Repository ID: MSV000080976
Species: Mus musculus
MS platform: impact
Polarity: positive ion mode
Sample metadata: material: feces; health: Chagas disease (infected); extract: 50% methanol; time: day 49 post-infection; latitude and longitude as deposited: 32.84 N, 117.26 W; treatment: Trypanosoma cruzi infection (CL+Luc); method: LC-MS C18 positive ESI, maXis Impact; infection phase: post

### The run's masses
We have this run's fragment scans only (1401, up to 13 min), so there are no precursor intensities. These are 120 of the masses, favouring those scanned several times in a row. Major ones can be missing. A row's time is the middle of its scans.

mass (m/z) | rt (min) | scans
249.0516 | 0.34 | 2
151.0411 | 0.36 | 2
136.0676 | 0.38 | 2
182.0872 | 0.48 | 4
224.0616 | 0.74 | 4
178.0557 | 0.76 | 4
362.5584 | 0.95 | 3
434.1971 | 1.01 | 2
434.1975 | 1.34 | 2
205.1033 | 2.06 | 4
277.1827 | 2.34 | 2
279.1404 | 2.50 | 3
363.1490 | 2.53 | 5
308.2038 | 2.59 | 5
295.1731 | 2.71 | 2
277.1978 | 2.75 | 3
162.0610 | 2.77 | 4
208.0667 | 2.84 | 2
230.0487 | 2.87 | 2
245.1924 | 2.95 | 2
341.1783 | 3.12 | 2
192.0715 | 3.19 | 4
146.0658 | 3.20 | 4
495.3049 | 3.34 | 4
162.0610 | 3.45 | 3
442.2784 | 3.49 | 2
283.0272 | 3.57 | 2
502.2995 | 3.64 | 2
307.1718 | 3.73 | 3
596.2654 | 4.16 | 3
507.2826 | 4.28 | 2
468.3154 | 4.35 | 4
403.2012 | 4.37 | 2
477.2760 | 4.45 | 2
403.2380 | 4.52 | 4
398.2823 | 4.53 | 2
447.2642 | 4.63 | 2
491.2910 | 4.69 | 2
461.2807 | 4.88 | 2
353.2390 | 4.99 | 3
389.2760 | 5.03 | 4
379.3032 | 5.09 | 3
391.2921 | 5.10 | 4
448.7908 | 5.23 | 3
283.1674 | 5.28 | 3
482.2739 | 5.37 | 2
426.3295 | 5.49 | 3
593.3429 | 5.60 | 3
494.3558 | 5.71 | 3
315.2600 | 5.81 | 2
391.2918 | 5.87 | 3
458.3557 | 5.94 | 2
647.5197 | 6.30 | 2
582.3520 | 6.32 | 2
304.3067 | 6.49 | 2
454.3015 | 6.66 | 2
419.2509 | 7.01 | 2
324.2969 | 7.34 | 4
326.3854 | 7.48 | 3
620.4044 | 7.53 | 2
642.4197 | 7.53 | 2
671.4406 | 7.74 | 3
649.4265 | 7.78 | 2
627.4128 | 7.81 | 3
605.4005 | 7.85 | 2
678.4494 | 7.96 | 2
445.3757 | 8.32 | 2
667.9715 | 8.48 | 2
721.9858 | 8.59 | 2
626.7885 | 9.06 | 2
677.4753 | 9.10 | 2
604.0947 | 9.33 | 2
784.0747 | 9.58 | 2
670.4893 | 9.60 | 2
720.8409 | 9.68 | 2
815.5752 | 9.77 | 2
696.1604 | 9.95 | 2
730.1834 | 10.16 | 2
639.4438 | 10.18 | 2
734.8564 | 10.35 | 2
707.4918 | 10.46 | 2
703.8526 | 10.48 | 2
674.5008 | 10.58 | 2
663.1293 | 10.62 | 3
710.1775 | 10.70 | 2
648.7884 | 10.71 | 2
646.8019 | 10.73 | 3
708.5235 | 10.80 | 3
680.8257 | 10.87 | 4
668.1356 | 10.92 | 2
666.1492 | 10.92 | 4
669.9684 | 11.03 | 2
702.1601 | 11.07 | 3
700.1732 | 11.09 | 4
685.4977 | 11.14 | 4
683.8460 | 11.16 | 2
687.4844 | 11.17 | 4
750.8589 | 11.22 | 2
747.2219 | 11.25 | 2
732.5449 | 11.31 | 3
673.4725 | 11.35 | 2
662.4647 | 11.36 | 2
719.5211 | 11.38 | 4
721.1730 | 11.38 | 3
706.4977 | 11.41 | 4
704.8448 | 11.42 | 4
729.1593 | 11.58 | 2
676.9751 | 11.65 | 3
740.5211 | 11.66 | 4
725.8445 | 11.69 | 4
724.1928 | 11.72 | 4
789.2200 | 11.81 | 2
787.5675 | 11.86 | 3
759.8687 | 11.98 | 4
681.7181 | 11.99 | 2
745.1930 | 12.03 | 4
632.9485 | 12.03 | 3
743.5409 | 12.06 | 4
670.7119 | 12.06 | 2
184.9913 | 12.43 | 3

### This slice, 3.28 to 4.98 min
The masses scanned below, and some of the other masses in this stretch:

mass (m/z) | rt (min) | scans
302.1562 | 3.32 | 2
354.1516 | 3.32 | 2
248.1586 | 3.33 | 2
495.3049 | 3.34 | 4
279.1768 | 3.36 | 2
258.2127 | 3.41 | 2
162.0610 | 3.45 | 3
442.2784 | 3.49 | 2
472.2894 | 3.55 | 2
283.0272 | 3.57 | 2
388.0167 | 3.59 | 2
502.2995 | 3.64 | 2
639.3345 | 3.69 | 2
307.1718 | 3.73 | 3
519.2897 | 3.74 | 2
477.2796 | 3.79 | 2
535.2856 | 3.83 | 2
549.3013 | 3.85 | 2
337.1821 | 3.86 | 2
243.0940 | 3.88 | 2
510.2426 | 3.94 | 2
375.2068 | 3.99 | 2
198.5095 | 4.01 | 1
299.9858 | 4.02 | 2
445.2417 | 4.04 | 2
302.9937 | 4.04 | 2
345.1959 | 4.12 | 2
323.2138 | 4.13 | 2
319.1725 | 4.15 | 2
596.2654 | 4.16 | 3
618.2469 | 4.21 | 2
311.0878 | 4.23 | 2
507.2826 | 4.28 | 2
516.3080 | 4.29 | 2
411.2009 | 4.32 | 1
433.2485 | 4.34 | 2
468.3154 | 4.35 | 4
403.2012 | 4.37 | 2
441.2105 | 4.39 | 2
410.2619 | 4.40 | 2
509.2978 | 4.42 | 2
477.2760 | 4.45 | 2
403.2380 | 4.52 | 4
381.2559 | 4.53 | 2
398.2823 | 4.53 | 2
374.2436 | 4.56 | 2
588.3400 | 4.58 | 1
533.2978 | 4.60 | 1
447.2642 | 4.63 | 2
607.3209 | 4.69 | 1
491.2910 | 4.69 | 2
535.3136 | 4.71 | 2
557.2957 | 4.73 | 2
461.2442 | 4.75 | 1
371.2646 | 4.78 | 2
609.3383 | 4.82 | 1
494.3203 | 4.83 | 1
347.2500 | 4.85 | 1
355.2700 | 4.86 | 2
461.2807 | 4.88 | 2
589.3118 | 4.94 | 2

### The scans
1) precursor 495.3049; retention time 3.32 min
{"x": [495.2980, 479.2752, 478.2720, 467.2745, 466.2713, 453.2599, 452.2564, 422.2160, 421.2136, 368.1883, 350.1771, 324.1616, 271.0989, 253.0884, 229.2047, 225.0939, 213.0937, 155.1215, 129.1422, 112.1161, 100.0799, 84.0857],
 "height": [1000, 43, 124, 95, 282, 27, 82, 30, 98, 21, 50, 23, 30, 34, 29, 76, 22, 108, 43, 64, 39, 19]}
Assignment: Likely formula C28H38N4O4 ([M+H]+, ion C28H39N4O4+). (p = 0.77). Class: Macrolactams.
Chance of each structure for C28H38N4O4 [M+H]+: O=C1CC2NCCCNCCCCN(CCCN1)C(=O)CCc1ccc(O)c(c1)Oc1ccc2cc1 (in silico) (0.17); not listed (0.83)

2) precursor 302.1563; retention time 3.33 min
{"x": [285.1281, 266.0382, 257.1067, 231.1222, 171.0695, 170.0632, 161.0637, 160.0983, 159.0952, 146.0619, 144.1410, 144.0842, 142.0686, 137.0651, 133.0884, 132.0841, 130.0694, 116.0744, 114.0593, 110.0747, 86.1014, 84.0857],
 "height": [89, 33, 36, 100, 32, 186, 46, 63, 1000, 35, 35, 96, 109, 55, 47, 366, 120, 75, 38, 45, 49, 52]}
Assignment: Ranked ion formulas (unconfirmed): C13H24N3O3S+, score 0.21.

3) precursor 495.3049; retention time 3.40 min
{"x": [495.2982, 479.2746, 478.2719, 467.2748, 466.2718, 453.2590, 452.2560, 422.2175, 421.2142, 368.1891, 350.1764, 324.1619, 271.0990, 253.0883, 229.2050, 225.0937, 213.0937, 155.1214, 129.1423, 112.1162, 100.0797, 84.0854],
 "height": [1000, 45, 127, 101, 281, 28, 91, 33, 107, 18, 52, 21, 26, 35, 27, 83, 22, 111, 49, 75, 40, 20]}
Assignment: Likely formula C28H38N4O4 ([M+H]+, ion C28H39N4O4+). (p = 0.77). Class: Macrolactams.
Chance of each structure for C28H38N4O4 [M+H]+: O=C1CC2NCCCNCCCCN(CCCN1)C(=O)CCc1ccc(O)c(c1)Oc1ccc2cc1 (in silico) (0.17); not listed (0.83)

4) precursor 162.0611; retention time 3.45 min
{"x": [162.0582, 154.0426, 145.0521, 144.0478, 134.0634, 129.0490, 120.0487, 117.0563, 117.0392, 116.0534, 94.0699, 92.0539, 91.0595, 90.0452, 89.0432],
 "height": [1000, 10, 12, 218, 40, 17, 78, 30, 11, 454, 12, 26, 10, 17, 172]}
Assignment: Likely formula C6H11NO2S ([M+H]+, ion C6H12NO2S+). (p = 0.85)

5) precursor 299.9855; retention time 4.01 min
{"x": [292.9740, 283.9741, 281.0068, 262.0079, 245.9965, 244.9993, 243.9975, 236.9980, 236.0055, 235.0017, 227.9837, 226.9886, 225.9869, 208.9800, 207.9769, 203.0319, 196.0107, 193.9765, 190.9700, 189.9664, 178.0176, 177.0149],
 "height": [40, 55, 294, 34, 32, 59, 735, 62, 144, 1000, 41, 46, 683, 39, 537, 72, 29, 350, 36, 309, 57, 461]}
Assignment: Reads as metal adduct ion. (p = 0.70)

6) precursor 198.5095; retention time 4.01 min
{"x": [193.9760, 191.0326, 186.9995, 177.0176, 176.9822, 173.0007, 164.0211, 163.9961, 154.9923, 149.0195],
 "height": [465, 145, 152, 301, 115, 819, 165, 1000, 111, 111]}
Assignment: Reads as inorganic or metal-containing ion. A better scan would help confirm this. (p = 0.57)

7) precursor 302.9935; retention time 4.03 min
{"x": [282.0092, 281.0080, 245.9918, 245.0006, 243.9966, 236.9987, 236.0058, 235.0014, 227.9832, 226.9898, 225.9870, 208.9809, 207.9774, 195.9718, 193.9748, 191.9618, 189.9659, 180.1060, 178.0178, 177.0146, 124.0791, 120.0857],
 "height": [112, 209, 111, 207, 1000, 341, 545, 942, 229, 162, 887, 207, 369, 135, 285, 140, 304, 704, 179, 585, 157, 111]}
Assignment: Ranked ion formulas (unconfirmed): C9H7N2O8S+, score 0.09.

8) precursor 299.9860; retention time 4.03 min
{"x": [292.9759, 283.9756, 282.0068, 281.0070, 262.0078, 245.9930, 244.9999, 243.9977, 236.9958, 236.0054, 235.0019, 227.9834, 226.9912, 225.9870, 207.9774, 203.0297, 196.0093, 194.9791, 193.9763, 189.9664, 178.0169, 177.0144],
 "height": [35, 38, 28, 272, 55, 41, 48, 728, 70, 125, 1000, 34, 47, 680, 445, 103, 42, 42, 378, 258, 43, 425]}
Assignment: Reads as metal adduct ion. (p = 0.70)

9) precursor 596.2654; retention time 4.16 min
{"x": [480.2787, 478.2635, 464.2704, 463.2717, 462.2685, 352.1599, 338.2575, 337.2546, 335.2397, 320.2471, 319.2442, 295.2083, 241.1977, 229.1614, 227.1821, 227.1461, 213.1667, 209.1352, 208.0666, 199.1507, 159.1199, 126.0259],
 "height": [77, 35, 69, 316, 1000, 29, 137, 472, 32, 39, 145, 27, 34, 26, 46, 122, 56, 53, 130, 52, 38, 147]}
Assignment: [M+H]+ of C26H45NO10S2; a weak lead is 3-Sulfocholyltaurine, CC(CCC(=O)NCCS(=O)(=O)O)C1CCC2C3C(O)CC4CC(OS(=O)(=O)O)CCC4(C)C3CC(O)C12C or something close to it. (p = 0.53). Class: Steroids and steroid derivatives.
Chance of each structure for C26H45NO10S2 [M+H]+: 3-Sulfocholyltaurine, CC(CCC(=O)NCCS(=O)(=O)O)C1CCC2C3C(O)CC4CC(OS(=O)(=O)O)CCC4(C)C3CC(O)C12C (0.40); CC(CCC(=O)NCCS(=O)(=O)O)C1CCC2C3C(OS(=O)(=O)O)CC4CC(O)CCC4(C)C3CC(O)C12C (0.13); CC(CCC(=O)NCCS(=O)(=O)O)C1CCC2C3C(OS(=O)(=O)O)C(O)C4CC(O)CCC4(C)C3CCC12C (0.06); not listed (0.41)

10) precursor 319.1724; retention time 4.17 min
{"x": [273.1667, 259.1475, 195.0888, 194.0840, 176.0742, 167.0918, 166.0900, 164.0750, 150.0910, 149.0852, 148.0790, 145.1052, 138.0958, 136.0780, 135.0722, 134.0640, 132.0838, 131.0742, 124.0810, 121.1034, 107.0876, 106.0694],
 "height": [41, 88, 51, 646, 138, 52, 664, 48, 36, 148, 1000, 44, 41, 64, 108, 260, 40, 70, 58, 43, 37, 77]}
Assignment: Ranked ion formulas (unconfirmed): C14H27N2O4S+, score 0.15.

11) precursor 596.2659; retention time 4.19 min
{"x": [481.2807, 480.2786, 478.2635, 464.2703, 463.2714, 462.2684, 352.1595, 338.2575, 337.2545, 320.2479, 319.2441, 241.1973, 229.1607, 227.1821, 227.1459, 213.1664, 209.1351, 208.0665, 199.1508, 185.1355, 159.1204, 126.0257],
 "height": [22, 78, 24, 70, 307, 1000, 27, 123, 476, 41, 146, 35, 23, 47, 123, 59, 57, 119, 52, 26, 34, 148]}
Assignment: [M+H]+ of C26H45NO10S2; a weak lead is 3-Sulfocholyltaurine, CC(CCC(=O)NCCS(=O)(=O)O)C1CCC2C3C(O)CC4CC(OS(=O)(=O)O)CCC4(C)C3CC(O)C12C or something close to it. (p = 0.53). Class: Steroids and steroid derivatives.
Chance of each structure for C26H45NO10S2 [M+H]+: 3-Sulfocholyltaurine, CC(CCC(=O)NCCS(=O)(=O)O)C1CCC2C3C(O)CC4CC(OS(=O)(=O)O)CCC4(C)C3CC(O)C12C (0.40); CC(CCC(=O)NCCS(=O)(=O)O)C1CCC2C3C(OS(=O)(=O)O)CC4CC(O)CCC4(C)C3CC(O)C12C (0.13); CC(CCC(=O)NCCS(=O)(=O)O)C1CCC2C3C(OS(=O)(=O)O)C(O)C4CC(O)CCC4(C)C3CCC12C (0.06); not listed (0.41)

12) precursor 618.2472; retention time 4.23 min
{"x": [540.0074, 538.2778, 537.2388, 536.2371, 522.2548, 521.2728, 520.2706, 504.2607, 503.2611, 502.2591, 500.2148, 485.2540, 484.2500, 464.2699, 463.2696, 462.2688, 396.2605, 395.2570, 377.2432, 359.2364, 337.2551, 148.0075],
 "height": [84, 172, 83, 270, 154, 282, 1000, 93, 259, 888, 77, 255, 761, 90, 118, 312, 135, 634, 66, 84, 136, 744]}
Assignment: Comes out with scan 9, and the two masses fit one molecule, C26H45NO10S2, as [M+H]+ there and [M+Na]+ here. Without that clue: Ion formula probably C26H46NNaO10PS+. (p = 0.58).
Chance of each structure for C26H46NO10PS [M+Na]+: CC(CCC(=O)NCCS(=O)(=O)O)C1CCC2C3C(O)CC4CC(OP(=O)(O)O)CCC4(C)C3CC(O)C12C (0.15); not listed (0.85)

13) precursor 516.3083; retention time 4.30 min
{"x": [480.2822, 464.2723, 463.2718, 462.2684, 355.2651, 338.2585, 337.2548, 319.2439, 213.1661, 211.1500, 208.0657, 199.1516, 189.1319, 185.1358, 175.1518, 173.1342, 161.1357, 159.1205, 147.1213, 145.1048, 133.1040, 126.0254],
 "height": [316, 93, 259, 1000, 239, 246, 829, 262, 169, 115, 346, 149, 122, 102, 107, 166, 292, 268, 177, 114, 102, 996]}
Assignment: Unassigned.

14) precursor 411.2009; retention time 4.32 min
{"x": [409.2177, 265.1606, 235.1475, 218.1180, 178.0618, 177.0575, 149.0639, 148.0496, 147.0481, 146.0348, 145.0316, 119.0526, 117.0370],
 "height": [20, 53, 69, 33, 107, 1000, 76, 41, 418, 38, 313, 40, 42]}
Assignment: Ranked ion formulas (unconfirmed): C17H35N2O5S2+, score 0.10.

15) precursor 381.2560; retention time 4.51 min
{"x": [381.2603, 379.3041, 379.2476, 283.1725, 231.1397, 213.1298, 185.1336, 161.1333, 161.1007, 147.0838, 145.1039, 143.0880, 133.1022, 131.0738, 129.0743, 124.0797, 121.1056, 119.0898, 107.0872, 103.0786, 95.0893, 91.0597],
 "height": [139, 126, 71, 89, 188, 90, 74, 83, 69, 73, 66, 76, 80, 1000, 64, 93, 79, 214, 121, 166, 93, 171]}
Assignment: No confident match or formula.

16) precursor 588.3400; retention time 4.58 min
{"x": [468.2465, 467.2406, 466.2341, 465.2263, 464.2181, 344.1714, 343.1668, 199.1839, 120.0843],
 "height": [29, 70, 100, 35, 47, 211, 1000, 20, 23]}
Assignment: Ranked ion formulas (unconfirmed): C29H50NO11+, score 0.21.

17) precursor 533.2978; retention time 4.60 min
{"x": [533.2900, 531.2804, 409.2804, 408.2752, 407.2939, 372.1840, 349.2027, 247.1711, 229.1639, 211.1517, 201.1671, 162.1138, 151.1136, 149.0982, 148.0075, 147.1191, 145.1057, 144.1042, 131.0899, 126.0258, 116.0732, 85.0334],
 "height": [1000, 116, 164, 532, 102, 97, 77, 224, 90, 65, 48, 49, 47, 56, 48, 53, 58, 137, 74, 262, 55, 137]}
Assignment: Not annotated.

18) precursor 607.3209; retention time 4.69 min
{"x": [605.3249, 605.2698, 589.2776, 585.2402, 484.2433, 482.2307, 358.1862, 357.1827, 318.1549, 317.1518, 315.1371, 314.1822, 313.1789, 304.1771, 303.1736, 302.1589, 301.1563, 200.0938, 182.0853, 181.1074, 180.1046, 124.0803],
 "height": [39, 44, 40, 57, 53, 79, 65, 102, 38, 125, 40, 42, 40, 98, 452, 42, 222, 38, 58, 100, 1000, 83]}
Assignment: Assigned ions: 357.1827 C20H25N2O4+, 317.1518 C17H21N2O4+, 301.1563 C17H21N2O3+, 180.1046 C10H14NO2+. Likely formula C33H42N4O7 ([M+H]+, ion C33H43N4O7+). (p = 0.85) Class: Tetrapyrroles and derivatives.

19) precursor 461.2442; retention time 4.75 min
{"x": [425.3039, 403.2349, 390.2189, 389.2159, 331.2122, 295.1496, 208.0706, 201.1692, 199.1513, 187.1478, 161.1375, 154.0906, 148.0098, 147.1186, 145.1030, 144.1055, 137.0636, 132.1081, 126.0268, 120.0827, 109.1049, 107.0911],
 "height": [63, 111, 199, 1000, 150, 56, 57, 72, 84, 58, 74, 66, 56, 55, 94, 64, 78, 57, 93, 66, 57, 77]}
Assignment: Unassigned.

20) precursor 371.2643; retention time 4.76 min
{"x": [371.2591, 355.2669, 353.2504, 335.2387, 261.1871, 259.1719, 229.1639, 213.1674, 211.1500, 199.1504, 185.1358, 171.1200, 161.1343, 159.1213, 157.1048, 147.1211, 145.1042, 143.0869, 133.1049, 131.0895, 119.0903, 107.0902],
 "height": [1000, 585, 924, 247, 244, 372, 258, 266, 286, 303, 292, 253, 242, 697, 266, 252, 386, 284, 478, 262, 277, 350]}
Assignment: Fragments: 353.2504 C24H33O2+, 259.1719 C17H23O2+. Ion formula probably C24H35O3+. Some main peaks are unassigned, so the spectrum may be mixed.

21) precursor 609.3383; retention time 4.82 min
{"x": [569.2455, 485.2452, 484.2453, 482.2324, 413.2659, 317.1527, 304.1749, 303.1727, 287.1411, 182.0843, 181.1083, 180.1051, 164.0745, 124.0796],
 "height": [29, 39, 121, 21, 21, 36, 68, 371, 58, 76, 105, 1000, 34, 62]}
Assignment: Likely formula C33H44N4O7 ([M+H]+, ion C33H45N4O7+).

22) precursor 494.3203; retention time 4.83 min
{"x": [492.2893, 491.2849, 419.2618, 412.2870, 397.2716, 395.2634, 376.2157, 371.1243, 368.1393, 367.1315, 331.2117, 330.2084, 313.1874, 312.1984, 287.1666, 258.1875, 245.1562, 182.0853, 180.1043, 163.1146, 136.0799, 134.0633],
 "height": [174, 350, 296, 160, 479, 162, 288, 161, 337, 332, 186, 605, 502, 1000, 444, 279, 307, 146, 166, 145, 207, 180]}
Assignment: Unassigned.

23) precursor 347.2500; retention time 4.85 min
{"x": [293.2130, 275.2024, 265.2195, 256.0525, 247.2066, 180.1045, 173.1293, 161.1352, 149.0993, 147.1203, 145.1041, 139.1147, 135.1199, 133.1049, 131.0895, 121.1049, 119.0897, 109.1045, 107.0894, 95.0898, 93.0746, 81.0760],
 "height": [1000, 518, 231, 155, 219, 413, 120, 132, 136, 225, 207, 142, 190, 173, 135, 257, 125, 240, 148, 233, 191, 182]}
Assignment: No confident match or formula.

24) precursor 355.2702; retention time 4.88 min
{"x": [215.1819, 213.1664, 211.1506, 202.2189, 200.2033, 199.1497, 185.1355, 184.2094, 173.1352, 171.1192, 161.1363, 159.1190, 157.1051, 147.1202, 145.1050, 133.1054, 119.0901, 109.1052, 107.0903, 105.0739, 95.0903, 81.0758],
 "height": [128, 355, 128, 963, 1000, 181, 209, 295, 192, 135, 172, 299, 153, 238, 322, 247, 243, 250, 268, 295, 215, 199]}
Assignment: Unassigned.

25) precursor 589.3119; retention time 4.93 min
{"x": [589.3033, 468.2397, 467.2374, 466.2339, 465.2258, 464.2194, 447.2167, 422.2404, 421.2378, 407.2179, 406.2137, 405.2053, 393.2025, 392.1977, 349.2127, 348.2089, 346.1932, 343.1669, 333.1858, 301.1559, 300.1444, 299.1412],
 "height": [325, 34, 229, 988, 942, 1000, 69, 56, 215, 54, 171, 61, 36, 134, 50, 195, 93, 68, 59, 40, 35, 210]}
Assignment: Ranked ion formulas (unconfirmed): C26H45N4O11+, score 0.16.

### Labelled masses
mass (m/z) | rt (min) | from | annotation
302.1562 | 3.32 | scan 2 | unlabelled
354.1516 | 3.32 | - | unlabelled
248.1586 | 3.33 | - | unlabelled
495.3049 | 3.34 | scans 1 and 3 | probably C28H38N4O4 [M+H]+
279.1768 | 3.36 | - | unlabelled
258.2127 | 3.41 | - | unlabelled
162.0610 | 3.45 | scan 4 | probably C6H11NO2S [M+H]+
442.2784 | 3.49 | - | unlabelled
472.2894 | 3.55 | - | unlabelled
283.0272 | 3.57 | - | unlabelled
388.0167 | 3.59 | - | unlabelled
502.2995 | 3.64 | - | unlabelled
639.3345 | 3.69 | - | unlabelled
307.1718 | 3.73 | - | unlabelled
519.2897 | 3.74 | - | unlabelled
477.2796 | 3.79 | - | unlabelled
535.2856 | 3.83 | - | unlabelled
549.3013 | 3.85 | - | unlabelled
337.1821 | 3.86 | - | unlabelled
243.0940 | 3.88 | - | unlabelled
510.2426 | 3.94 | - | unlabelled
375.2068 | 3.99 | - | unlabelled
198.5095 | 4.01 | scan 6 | probably an inorganic or metal-containing ion
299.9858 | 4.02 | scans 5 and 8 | probably a metal adduct ion
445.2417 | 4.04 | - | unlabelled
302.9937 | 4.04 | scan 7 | unlabelled
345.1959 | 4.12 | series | probably a PEG-type polymer or detergent, one of a series with steps of C2H4O
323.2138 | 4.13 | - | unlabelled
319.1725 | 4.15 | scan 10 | unlabelled
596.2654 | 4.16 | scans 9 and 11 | tentatively 3-Sulfocholyltaurine or an isomer, C26H45NO10S2 [M+H]+
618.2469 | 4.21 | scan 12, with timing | tentatively C26H46NNaO10PS+, though it may just be [M+Na]+ of the molecule that gives 596.2654 (tentatively 3-Sulfocholyltaurine or an isomer)
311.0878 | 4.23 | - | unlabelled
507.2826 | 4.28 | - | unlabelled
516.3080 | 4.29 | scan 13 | unlabelled
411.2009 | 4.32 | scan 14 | unlabelled
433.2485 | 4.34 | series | probably a PEG-type polymer or detergent, one of a series with steps of C2H4O
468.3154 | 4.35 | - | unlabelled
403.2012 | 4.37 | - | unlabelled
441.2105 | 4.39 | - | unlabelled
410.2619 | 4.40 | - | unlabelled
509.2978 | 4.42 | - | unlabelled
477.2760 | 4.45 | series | probably a PEG-type polymer or detergent, one of a series with steps of C2H4O
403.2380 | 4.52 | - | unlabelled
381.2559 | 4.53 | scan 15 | unlabelled
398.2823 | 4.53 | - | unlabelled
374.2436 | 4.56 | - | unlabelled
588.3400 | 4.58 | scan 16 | unlabelled
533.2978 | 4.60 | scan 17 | unlabelled
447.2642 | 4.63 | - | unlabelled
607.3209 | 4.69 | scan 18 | probably C33H42N4O7 [M+H]+
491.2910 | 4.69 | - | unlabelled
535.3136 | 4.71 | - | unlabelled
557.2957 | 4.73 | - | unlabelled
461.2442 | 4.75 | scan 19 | unlabelled
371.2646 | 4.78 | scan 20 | tentatively C24H35O3+ (the spectrum may be mixed)
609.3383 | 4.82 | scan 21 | probably C33H44N4O7 [M+H]+
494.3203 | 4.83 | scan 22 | unlabelled
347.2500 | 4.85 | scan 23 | unlabelled
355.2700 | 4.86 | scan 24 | unlabelled
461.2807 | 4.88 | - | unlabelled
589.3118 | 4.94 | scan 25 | unlabelled